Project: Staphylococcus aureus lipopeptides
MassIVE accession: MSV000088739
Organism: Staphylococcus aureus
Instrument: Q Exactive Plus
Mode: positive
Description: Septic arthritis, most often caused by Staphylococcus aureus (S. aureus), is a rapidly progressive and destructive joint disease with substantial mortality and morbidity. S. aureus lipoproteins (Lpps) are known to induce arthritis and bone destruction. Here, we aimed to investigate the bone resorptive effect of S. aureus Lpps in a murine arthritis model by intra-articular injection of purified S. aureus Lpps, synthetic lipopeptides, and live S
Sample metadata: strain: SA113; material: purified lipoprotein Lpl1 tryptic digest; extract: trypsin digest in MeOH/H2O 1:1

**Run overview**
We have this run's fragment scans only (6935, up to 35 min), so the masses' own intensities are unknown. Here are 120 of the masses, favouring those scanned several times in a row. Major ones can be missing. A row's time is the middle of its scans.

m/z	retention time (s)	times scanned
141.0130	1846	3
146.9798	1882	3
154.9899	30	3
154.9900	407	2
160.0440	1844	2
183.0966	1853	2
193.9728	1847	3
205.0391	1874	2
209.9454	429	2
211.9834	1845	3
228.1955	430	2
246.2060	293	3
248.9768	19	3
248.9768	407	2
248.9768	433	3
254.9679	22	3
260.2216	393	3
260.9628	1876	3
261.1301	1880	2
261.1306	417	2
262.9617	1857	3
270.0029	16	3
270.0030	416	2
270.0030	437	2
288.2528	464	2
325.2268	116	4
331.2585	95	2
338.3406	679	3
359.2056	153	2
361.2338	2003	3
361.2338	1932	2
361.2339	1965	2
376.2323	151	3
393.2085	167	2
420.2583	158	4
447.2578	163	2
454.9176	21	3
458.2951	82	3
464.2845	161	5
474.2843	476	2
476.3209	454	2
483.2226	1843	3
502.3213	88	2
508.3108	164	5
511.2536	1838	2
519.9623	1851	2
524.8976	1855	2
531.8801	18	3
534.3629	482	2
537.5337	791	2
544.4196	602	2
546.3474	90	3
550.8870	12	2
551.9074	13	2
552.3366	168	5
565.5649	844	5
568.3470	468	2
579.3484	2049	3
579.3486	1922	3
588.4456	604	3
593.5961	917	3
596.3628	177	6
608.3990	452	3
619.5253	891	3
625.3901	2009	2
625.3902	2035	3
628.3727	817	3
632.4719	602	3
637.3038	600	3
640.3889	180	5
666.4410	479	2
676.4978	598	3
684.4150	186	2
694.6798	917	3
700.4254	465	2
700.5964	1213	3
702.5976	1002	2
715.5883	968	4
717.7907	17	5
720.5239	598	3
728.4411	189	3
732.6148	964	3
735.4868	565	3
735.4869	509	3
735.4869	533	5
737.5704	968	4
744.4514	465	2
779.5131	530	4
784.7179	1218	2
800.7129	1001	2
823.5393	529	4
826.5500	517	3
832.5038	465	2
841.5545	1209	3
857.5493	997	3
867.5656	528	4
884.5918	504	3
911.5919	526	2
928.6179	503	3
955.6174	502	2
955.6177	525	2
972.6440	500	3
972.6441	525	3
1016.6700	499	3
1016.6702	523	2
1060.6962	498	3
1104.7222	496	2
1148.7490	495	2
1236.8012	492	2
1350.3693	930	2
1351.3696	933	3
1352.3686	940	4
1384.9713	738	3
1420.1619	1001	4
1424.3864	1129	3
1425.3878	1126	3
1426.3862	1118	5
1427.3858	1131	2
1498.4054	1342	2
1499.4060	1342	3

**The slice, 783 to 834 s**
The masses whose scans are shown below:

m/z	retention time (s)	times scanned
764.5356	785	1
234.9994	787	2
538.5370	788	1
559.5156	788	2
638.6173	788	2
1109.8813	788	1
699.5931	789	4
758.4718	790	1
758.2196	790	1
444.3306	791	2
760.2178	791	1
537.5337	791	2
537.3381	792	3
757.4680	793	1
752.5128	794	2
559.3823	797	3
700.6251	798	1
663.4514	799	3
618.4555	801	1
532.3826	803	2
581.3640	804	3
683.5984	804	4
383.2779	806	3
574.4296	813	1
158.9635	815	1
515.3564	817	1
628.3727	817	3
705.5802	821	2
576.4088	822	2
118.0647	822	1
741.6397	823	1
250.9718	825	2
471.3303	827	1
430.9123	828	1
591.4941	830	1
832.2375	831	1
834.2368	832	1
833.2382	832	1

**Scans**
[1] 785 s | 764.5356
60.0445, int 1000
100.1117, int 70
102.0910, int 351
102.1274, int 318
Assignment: By mass alone: 102.1274 C6H16N+, 102.0910 C5H12NO+, 100.1117 C6H14N+, 60.0445 C2H6NO+.

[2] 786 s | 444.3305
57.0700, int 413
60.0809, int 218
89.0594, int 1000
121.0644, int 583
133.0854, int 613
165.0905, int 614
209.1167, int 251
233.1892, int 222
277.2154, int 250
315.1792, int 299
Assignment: The ion is C24H46NO6+. Confidence 1.00. Class: Benzene and substituted derivatives.

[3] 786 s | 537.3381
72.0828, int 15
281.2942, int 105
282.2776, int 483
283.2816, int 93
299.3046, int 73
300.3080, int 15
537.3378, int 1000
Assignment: The ion is C28H50NaO8+. This ion alone may not settle the call.

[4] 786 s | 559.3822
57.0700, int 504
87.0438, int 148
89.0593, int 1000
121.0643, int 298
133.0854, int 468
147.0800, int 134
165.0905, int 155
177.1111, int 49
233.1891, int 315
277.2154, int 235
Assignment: [M+H]+ of C30H54O9, probably Anapoe-X-114, CC(C)(C)CC(C)(C)c1ccc(OCCOCCOCCOCCOCCOCCOCCOCCO)cc1. Confidence 0.70. Class: Benzene and substituted derivatives.
Possible structures for C30H54O9 [M+H]+ (probability):
Anapoe-X-114, CC(C)(C)CC(C)(C)c1ccc(OCCOCCOCCOCCOCCOCCOCCOCCO)cc1 70%
none of these 30%

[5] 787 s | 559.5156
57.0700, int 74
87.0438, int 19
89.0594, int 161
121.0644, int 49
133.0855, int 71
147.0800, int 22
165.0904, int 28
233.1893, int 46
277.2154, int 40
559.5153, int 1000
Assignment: [M+Na]+ of C34H68N2O2; a weak lead is N-[2-(hexadecanoylamino)ethyl]hexadecanamide, CCCCCCCCCCCCCCCC(=O)NCCNC(=O)CCCCCCCCCCCCCCC or something close to it. Confidence 0.62. Class: Fatty Acyls. This ion alone may not settle the call.

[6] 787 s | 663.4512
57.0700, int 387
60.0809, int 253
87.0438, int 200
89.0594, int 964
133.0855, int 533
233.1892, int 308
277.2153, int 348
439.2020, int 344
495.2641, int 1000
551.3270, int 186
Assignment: C42H64O4P+; most likely C42H63O4P as [M+H]+. No structure assigned.

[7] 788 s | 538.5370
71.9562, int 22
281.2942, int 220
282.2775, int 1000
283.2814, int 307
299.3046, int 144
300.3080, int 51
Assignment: [M+H]+ of C34H68N2O2; a weak lead is N-[2-(hexadecanoylamino)ethyl]hexadecanamide, CCCCCCCCCCCCCCCC(=O)NCCNC(=O)CCCCCCCCCCCCCCC or something close to it. Confidence 0.62. Class: Fatty Acyls. What was isolated is the M+1 isotope of that ion.

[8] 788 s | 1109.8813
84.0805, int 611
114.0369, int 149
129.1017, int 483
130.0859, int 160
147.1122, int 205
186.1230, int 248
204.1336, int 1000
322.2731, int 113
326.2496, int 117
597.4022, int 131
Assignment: By mass alone: 147.1122 C6H15N2O2+, 130.0859 C6H12NO2+, 129.1017 C6H13N2O+, 84.0805 C5H10N+. Commonly read as 84.0805 (lysine or pipecolate immonium), though other structures fit.

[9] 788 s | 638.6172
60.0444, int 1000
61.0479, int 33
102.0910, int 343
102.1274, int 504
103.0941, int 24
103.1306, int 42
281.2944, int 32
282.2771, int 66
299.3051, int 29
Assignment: Candidate ion formulas, none certain: C39H80N3O3+, score 0.32. By mass alone: 102.1274 C6H16N+, 102.0910 C5H12NO+, 60.0444 C2H6NO+.

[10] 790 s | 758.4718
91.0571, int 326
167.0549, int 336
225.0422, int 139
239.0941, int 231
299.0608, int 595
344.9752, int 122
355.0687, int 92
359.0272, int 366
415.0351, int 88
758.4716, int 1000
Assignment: Reads as siloxane background ion. Confidence 0.95.

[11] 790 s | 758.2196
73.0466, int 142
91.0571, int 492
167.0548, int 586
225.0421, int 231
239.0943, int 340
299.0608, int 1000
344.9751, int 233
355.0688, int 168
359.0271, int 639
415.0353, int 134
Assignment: Reads as siloxane background ion. Confidence 0.95.

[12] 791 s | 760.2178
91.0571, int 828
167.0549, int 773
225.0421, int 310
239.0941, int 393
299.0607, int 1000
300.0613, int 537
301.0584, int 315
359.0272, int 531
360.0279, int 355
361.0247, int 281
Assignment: Reads as siloxane background ion. Confidence 0.95.

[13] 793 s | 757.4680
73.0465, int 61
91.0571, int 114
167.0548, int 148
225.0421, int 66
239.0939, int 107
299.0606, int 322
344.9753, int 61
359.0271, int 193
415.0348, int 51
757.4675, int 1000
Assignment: The ion is C38H70NaO13+. This ion alone may not settle the call.

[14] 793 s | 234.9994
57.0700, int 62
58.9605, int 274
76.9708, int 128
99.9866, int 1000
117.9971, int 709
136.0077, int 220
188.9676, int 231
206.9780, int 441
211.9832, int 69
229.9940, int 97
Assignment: Reads as inorganic or metal-containing ion. Confidence 0.80.

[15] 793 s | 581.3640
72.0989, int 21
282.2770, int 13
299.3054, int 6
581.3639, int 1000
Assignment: The ion is C30H54NaO9+. This ion alone may not settle the call.

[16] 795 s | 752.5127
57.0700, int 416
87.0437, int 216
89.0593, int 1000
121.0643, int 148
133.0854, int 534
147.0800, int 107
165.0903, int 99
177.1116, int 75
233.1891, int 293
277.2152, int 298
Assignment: [M+NH4]+ of C38H70O13, probably CC(C)(C)CC(C)(C)c1ccc(OCCOCCOCCOCCOCCOCCOCCOCCOCCOCCOCCOCCO)cc1. Confidence 0.75. Class: Benzene and substituted derivatives.
Possible structures for C38H70O13 [M+NH4]+ (probability):
CC(C)(C)CC(C)(C)c1ccc(OCCOCCOCCOCCOCCOCCOCCOCCOCCOCCOCCOCCO)cc1 75%
CCCCCCCCc1ccc(OCCOCCOCCOCCOCCOCCOCCOCCOCCOCCOCCOCCO)cc1 4%
none of these 21%

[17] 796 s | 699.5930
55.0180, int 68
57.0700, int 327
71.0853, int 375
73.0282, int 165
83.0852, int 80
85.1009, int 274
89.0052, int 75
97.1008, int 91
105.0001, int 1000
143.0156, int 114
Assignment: Best ion formula, uncertain: C42H83O5S+. Confidence 0.72.

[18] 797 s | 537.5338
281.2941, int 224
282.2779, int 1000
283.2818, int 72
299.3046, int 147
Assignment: Appears at about the same time as scan 5, and together they fit one molecule, C34H68N2O2, as [M+Na]+ there and [M+H]+ here. [M+H]+ of C34H68N2O2; a weak lead is N-[2-(hexadecanoylamino)ethyl]hexadecanamide, CCCCCCCCCCCCCCCC(=O)NCCNC(=O)CCCCCCCCCCCCCCC or something close to it. Confidence 0.68. Class: Fatty Acyls.

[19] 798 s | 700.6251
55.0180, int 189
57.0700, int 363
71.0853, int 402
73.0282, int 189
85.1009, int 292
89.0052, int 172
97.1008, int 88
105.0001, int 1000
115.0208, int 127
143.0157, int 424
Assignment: Best ion formula, uncertain: C42H86NO4S+. Confidence 0.52.
Possible structures for C42H82O4S [M+NH4]+ (probability):
octadecyl 3-(3-octadecoxy-3-oxopropyl)sulfanylpropanoate, CCCCCCCCCCCCCCCCCCOC(=O)CCSCCC(=O)OCCCCCCCCCCCCCCCCCC 22%
CC(C)CCCCCCCCCCCCCCCOC(=O)CCSCCC(=O)OCCCCCCCCCCCCCCCC(C)C 7%
CCCCCCCCC(CCCCCCCC)COC(=O)CCSCCC(=O)OCC(CCCCCCCC)CCCCCCCC 5%
CCCCCCCCCCC(CCCCCCCC)COC(=O)CCSCCC(=O)OCC(CCCCCC)CCCCCCCC 3%
none of these 63%

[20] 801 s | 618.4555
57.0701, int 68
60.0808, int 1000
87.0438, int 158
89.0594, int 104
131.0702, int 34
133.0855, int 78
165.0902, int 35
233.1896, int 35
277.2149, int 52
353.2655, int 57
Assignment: Candidate ion formulas, none certain: C33H64NO9+, score 0.81. By mass alone: 133.0855 C6H13O3+, 89.0594 C4H9O2+, 87.0438 C4H7O2+, 60.0808 C3H10N+, 57.0701 C4H9+.

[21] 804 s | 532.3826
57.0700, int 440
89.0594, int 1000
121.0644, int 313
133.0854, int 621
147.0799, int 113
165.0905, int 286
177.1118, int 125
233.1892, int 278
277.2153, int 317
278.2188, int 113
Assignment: [M+NH4]+ of C28H50O8, probably CC(C)(C)CC(C)(C)c1ccc(OCCOCCOCCOCCOCCOCCOCCO)cc1. Confidence 0.78. Class: Benzene and substituted derivatives.
Possible structures for C28H50O8 [M+NH4]+ (probability):
CC(C)(C)CC(C)(C)c1ccc(OCCOCCOCCOCCOCCOCCOCCO)cc1 78%
none of these 22%

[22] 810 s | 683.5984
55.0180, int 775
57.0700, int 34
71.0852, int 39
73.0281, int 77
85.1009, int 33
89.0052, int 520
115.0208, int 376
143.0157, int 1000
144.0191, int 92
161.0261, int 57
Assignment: Candidate ion formulas, none certain: C42H83O4S+, score 0.10. By mass alone: 73.0281 C3H5O2+, 55.0180 C3H3O+.

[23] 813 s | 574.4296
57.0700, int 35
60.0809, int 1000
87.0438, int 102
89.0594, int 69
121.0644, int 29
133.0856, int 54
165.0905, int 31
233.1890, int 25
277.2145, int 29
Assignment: Best ion formula, uncertain: C31H60NO8+. Confidence 0.57.

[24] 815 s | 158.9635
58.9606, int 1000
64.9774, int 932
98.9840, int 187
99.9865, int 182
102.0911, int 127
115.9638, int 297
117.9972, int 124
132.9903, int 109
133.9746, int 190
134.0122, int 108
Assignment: Not annotated.

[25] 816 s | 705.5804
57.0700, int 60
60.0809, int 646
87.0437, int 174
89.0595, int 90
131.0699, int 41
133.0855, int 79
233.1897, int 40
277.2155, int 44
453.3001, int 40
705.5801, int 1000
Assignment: By mass alone: 133.0855 C6H13O3+, 89.0595 C4H9O2+, 87.0437 C4H7O2+, 60.0809 C3H10N+, 57.0700 C4H9+.

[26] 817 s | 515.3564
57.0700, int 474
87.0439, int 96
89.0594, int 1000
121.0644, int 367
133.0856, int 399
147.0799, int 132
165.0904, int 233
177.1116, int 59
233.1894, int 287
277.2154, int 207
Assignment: [M+H]+ of C28H50O8, probably CC(C)(C)CC(C)(C)c1ccc(OCCOCCOCCOCCOCCOCCOCCO)cc1. Confidence 0.72. Class: Benzene and substituted derivatives.
Possible structures for C28H50O8 [M+H]+ (probability):
CC(C)(C)CC(C)(C)c1ccc(OCCOCCOCCOCCOCCOCCOCCO)cc1 72%
none of these 28%

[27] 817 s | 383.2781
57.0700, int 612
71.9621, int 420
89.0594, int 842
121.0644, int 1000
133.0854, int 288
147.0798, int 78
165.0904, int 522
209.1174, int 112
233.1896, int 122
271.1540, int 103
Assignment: [M+H]+ of C22H38O5, probably Triton X-45(n=4), CC(C)(C)CC(C)(C)c1ccc(OCCOCCOCCOCCO)cc1. Confidence 0.75. Class: Benzene and substituted derivatives.
Possible structures for C22H38O5 [M+H]+ (probability):
Triton X-45(n=4), CC(C)(C)CC(C)(C)c1ccc(OCCOCCOCCOCCO)cc1 75%
none of these 25%

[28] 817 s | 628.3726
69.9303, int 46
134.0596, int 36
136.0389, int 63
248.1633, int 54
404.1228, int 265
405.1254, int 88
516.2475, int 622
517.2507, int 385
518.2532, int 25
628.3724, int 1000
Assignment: Bemotrizinol, CCCCC(CC)COc1ccc(-c2nc(-c3ccc(OC)cc3)nc(-c3ccc(OCC(CC)CCCC)cc3O)n2)c(O)c1; C38H49N3O5, [M+H]+. No standard was run. Confidence 0.90. Class: Phenol ethers.
Possible structures for C38H49N3O5 [M+H]+ (probability):
Bemotrizinol, CCCCC(CC)COc1ccc(-c2nc(-c3ccc(OC)cc3)nc(-c3ccc(OCC(CC)CCCC)cc3O)n2)c(O)c1 90%
none of these 10%

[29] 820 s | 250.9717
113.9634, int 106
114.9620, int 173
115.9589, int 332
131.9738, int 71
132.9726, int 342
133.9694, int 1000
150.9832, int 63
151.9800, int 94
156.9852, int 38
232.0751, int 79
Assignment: Reads as inorganic or metal-containing ion. Confidence 0.80.

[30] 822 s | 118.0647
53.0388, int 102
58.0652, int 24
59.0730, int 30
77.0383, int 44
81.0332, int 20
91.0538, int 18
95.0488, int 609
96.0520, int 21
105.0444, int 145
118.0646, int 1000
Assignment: Best ion formula, uncertain: C8H8N+.

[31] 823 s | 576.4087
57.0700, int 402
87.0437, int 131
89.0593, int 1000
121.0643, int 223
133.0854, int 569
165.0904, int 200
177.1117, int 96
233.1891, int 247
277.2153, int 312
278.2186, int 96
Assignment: [M+NH4]+ of C30H54O9, probably Anapoe-X-114, CC(C)(C)CC(C)(C)c1ccc(OCCOCCOCCOCCOCCOCCOCCOCCO)cc1. Confidence 0.72. Class: Benzene and substituted derivatives.
Possible structures for C30H54O9 [M+NH4]+ (probability):
Anapoe-X-114, CC(C)(C)CC(C)(C)c1ccc(OCCOCCOCCOCCOCCOCCOCCOCCO)cc1 72%
none of these 28%

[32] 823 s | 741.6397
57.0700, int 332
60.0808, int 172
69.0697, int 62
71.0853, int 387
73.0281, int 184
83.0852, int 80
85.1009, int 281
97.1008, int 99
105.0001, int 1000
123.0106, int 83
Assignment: By mass alone: 85.1009 C6H13+, 73.0281 C3H5O2+, 71.0853 C5H11+, 60.0808 C3H10N+, 57.0700 C4H9+.

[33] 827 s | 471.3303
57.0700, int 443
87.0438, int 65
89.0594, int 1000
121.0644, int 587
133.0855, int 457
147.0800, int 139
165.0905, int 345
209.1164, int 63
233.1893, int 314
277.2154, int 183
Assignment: Tentatively CC(C)(C)CC(C)(C)c1ccc(OCCOCCOCCOCCOCCOCCO)cc1 (C26H46O7, [M+H]+). Confidence 0.56.
Possible structures for C26H46O7 [M+H]+ (probability):
CC(C)(C)CC(C)(C)c1ccc(OCCOCCOCCOCCOCCOCCO)cc1 56%
none of these 44%

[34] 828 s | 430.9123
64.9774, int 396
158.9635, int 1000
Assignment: Reads as salt cluster ion. Confidence 0.65.

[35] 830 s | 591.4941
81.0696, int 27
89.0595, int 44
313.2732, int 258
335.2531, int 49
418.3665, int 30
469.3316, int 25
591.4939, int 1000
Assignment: Best ion formula, uncertain: C35H68NaO5+.

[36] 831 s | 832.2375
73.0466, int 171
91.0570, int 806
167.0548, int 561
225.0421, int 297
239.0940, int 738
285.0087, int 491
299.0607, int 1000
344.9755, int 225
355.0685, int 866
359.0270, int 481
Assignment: Reads as siloxane background ion. Confidence 0.95.

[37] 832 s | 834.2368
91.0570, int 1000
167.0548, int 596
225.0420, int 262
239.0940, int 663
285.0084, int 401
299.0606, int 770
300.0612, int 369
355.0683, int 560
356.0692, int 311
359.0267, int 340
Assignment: No annotation.

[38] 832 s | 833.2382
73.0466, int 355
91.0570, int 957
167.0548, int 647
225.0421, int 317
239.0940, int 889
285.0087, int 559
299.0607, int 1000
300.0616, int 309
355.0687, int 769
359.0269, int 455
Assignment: Reads as siloxane background ion. Confidence 0.95.

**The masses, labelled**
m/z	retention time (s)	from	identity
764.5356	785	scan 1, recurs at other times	not assigned (perhaps background, or a peak's tail)
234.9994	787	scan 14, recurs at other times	probably an inorganic or metal-containing ion (perhaps background, or a peak's tail)
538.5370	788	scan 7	perhaps an isotope peak of C34H69N2O2+
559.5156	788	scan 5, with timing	probably [M+Na]+ of the molecule that gives 537.5337 (tentatively N-[2-(hexadecanoylamino)ethyl]hexadecanamide or an isomer), usually a lab contaminant
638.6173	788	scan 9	not assigned
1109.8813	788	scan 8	not assigned
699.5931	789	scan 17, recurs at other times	tentatively C42H83O5S+ (perhaps background, or a peak's tail)
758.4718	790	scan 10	probably a siloxane background ion
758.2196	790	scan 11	probably a siloxane background ion
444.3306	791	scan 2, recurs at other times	C24H46NO6+ (perhaps background, or a peak's tail)
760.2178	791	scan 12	probably a siloxane background ion
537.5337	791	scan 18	tentatively N-[2-(hexadecanoylamino)ethyl]hexadecanamide or an isomer, C34H68N2O2 [M+H]+, usually a lab contaminant
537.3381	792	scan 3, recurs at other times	probably C28H50NaO8+ (perhaps background, or a peak's tail)
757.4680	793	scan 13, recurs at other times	probably C38H70NaO13+ (perhaps background, or a peak's tail)
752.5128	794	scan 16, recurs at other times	likely CC(C)(C)CC(C)(C)c1ccc(OCCOCCOCCOCCOCCOCCOCCOCCOCCOCCOCCOCCO)cc1, C38H70O13 [M+NH4]+, usually a lab contaminant (perhaps background, or a peak's tail)
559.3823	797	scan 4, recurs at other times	likely Anapoe-X-114, C30H54O9 [M+H]+, usually a lab contaminant (perhaps background, or a peak's tail)
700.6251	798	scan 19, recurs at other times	tentatively C42H86NO4S+ (perhaps background, or a peak's tail)
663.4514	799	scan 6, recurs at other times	probably C42H63O4P [M+H]+ (perhaps background, or a peak's tail)
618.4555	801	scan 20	not assigned
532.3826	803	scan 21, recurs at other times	likely CC(C)(C)CC(C)(C)c1ccc(OCCOCCOCCOCCOCCOCCOCCO)cc1, C28H50O8 [M+NH4]+, usually a lab contaminant (perhaps background, or a peak's tail)
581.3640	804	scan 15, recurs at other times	probably C30H54NaO9+ (perhaps background, or a peak's tail)
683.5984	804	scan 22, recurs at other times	not assigned (perhaps background, or a peak's tail)
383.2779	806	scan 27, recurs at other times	likely Triton X-45(n=4), C22H38O5 [M+H]+, usually a lab contaminant (perhaps background, or a peak's tail)
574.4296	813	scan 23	tentatively C31H60NO8+
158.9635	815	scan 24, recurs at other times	not assigned (perhaps background, or a peak's tail)
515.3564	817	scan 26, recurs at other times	likely CC(C)(C)CC(C)(C)c1ccc(OCCOCCOCCOCCOCCOCCOCCO)cc1, C28H50O8 [M+H]+, usually a lab contaminant (perhaps background, or a peak's tail)
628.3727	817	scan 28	Bemotrizinol, C38H49N3O5 [M+H]+, usually a lab contaminant
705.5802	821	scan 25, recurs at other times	not assigned (perhaps background, or a peak's tail)
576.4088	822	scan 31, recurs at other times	likely Anapoe-X-114, C30H54O9 [M+NH4]+, usually a lab contaminant (perhaps background, or a peak's tail)
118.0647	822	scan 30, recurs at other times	tentatively C8H8N+ (perhaps background, or a peak's tail)
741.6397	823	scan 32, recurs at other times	not assigned (perhaps background, or a peak's tail)
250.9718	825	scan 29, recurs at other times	probably an inorganic or metal-containing ion (perhaps background, or a peak's tail)
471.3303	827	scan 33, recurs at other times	tentatively CC(C)(C)CC(C)(C)c1ccc(OCCOCCOCCOCCOCCOCCO)cc1, C26H46O7 [M+H]+, usually a lab contaminant (perhaps background, or a peak's tail)
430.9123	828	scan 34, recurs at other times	probably a salt cluster ion (perhaps background, or a peak's tail)
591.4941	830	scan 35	tentatively C35H68NaO5+
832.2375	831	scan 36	probably a siloxane background ion
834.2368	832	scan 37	not assigned
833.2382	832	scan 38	probably a siloxane background ion

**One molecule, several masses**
- At 791 s, 2 masses probably come from one molecule, tentatively N-[2-(hexadecanoylamino)ethyl]hexadecanamide or an isomer (C34H68N2O2), usually a lab contaminant: 537.5337 [M+H]+ and 559.5156 [M+Na]+.